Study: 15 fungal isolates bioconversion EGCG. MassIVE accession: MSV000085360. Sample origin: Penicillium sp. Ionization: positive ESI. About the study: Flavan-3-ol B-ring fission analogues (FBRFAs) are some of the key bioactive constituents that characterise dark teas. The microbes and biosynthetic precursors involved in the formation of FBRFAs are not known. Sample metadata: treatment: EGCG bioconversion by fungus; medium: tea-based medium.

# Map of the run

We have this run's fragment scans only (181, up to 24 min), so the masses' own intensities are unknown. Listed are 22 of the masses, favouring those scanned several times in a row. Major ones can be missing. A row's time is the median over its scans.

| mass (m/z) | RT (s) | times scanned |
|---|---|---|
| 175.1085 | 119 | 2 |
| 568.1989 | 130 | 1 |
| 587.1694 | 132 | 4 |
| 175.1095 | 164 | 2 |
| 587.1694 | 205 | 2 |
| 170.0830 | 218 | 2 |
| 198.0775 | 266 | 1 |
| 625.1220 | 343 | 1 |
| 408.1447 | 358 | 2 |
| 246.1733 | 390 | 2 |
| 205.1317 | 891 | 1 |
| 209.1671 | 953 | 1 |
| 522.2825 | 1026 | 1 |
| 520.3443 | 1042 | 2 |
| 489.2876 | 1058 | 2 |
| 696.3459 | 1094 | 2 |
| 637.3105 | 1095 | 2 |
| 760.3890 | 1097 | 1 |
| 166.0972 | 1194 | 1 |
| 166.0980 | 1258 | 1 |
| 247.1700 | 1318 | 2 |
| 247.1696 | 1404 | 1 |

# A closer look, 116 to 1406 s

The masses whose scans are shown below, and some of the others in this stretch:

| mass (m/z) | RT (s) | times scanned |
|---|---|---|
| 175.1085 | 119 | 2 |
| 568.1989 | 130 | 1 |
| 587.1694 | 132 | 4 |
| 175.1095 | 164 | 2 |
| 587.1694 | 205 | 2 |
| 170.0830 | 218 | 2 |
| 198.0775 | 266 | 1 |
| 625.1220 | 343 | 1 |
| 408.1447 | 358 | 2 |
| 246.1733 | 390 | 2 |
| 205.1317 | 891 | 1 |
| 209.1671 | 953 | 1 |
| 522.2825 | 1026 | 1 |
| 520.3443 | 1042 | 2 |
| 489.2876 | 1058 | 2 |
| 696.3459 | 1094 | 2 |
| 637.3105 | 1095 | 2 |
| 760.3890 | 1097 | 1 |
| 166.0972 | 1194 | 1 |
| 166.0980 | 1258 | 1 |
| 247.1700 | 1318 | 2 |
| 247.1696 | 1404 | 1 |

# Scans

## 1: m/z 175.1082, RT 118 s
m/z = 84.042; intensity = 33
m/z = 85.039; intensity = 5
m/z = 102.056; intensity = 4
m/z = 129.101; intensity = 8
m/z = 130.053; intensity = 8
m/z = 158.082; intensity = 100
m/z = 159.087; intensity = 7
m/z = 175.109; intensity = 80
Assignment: Neutral formula C7H14N2O3 ([M+H]+); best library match Theanine, SMILES OC(=O)C(N)CCC(=O)NCC. The spectrum does not separate it from N-Alpha-Acetyl-Ornithine (CC(=O)NC(CCCN)C(=O)O). Class: Organic acids and derivatives / Carboxylic acids and derivatives.
Assigned peaks:
  m/z 129.101 C6H13N2O+
  m/z 158.082 C7H12NO3+
  m/z 175.109 C7H15N2O3+ precursor

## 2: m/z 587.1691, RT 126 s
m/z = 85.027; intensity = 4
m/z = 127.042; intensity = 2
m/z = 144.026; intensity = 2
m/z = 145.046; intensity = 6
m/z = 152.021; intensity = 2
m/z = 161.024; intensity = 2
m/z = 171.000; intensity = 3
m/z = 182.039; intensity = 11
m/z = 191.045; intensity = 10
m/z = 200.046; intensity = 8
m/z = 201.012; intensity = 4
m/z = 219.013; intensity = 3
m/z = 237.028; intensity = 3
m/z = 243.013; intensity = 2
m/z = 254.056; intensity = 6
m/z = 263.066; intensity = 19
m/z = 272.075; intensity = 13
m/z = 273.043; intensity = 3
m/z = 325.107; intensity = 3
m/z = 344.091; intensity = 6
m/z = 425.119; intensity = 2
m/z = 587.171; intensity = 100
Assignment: Mass differences fit C6H10O5 to 425.119, C12H20O10 to 263.066.

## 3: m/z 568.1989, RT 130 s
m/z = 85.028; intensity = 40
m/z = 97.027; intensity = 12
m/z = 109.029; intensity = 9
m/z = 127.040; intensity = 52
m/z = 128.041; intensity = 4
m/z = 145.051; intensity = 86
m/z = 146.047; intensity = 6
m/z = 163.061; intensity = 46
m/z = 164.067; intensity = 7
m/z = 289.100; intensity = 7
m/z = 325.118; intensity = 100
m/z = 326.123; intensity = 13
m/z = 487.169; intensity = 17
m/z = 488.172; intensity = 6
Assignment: Ranked ion formulas (unconfirmed): C21H34N3O15+, score 0.10.

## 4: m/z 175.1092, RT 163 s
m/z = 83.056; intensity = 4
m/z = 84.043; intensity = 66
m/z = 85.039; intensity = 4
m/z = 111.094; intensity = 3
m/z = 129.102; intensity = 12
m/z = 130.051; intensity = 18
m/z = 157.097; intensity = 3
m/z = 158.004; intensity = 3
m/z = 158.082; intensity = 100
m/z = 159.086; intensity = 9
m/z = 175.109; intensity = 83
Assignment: C7H14N2O3, seen as [M+H]+. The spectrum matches Theanine, CCNC(=O)CCC(N)C(=O)O (MSI level 2). Could also be N-Alpha-Acetyl-Ornithine (CC(=O)NC(CCCN)C(=O)O). Belongs to Organic acids and derivatives > Carboxylic acids and derivatives.
Assigned peaks:
  m/z 84.043 C4H6NO+
  m/z 129.102 C6H13N2O+
  m/z 130.051 C5H8NO3+
  m/z 158.082 C7H12NO3+
  m/z 175.109 C7H15N2O3+ precursor

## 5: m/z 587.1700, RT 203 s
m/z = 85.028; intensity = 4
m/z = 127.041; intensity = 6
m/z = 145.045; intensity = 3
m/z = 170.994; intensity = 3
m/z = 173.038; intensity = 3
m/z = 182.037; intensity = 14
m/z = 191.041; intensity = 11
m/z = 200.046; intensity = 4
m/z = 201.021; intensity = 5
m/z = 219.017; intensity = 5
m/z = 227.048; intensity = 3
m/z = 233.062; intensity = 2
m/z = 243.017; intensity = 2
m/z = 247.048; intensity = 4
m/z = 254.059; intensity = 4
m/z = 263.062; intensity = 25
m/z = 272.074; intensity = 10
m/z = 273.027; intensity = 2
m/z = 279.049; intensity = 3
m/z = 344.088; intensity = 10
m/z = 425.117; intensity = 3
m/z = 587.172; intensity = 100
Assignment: Mass differences fit C6H10O5 to 425.117, C12H20O10 to 263.062.

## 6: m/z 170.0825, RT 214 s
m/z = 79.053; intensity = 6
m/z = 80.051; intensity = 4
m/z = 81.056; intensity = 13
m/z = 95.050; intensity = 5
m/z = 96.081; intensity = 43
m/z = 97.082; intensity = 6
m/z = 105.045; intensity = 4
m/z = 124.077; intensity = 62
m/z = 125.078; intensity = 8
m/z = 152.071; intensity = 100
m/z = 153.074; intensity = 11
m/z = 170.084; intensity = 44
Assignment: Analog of 4-Aminophenylacetic acid (Nc1ccc(CC(=O)O)cc1); mass difference +18.0106, +H2O. Ion formula C8H12NO3+. The formula is firmer than the structure.
Assigned peaks:
  m/z 79.053 C6H7+
  m/z 80.051 C5H6N+
  m/z 95.050 C6H7O+
  m/z 96.081 C6H10N+
  m/z 124.077 C7H10NO+
  m/z 152.071 C8H10NO2+

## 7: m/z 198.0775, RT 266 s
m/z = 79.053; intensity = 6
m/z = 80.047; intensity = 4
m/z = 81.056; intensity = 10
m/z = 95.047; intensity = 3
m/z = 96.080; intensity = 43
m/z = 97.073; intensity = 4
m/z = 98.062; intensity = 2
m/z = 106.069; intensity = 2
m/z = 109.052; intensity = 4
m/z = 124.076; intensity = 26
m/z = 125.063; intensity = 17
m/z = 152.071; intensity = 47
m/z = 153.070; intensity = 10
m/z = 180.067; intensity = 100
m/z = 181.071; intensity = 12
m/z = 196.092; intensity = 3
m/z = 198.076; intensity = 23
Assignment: Level 3: related to the [M+H]+ ion of 4-Aminophenylacetic acid, Nc1ccc(CC(=O)O)cc1, with +CH2O2 (+46.0055 Da). Formula C9H11NO4, [M+H]+. The scaffold is a hypothesis.
Assigned peaks:
  m/z 79.053 C6H7+
  m/z 96.080 C6H10N+
  m/z 124.076 C7H10NO+
  m/z 152.071 C8H10NO2+
  m/z 180.067 C9H10NO3+
  m/z 198.076 C9H12NO4+ precursor

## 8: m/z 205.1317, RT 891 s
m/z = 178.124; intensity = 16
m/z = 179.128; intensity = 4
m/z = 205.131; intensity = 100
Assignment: The ion is C10H18N2NaO+. Another ion of the same compound would help confirm this.

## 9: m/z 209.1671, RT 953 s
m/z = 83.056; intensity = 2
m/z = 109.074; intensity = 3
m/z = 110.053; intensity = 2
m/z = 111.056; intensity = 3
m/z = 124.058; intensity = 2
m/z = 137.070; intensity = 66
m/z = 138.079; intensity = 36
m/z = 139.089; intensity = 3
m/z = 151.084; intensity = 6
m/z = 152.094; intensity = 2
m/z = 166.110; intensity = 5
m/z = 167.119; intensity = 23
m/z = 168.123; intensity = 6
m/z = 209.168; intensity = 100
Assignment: Ranked ion formulas (unconfirmed): C12H21N2O+, score 0.30. Mass differences fit C3H6 to 167.119.

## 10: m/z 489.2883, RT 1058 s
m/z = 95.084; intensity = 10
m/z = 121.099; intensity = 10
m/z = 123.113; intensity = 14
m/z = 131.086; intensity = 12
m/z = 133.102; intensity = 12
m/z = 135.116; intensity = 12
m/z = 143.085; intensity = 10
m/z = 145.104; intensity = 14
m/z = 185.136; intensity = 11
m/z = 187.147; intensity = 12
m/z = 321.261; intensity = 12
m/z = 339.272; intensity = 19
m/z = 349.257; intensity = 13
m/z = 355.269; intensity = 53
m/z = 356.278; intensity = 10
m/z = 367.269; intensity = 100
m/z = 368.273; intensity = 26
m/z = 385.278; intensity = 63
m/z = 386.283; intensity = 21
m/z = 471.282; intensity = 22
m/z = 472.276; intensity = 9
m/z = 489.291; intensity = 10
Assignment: The ion is C28H41O7+.

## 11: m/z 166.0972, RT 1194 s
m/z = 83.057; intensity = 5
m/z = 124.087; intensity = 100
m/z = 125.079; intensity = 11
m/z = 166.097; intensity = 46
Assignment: Ion C8H12N3O+, likely [M+H]+ of C8H11N3O; structure open. (p = 0.80).
Assigned peaks:
  m/z 124.087 C6H10N3+
  m/z 166.097 C8H12N3O+ precursor

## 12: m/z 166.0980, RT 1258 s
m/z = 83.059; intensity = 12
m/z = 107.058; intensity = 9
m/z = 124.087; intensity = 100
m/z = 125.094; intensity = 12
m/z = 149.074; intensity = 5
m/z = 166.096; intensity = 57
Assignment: Ion C8H12N3O+, likely [M+H]+ of C8H11N3O; structure open. (p = 0.89).
Chance of each structure for C8H11N3O [M+H]+:
  CC(=O)Nc1nc(N)ccc1C (in silico), p=0.09
  CC(=O)Nc1cc(C)cc(N)n1 (in silico), p=0.04
  CC(=O)Nc1ccc(C)c(N)n1 (in silico), p=0.04
  other, p=0.83
Assigned peaks:
  m/z 83.059 C4H7N2+
  m/z 124.087 C6H10N3+
  m/z 166.096 C8H12N3O+ precursor

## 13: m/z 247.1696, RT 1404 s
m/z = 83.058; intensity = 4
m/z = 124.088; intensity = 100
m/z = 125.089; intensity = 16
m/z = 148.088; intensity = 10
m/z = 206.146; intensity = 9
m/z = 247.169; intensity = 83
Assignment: Best ion formula, uncertain: C16H23O2+. (p = 0.54)

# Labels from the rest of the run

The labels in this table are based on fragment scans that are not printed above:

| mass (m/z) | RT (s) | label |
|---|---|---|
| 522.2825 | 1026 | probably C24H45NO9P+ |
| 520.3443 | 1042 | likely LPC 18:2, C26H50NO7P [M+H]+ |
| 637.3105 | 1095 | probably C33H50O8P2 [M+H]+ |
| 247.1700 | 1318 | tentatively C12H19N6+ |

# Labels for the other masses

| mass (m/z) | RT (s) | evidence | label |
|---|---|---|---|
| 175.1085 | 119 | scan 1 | putatively Theanine or an isomer, C7H14N2O3 [M+H]+ |
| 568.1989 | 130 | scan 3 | unassigned |
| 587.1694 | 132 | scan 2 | unassigned |
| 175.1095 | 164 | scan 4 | putatively Theanine or an isomer, C7H14N2O3 [M+H]+ |
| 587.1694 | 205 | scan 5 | unassigned |
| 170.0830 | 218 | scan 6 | C8H12NO3+ |
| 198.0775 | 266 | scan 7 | probably C9H11NO4 [M+H]+ |
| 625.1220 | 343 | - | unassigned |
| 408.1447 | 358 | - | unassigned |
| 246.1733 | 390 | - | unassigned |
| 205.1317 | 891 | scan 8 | probably C10H18N2NaO+ |
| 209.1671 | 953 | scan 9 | unassigned |
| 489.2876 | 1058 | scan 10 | probably C28H41O7+ |
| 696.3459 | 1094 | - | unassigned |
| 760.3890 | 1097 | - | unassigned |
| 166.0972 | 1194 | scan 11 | probably C8H11N3O [M+H]+ |
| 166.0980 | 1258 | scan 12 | probably C8H11N3O [M+H]+ |
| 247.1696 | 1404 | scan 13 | tentatively C16H23O2+ |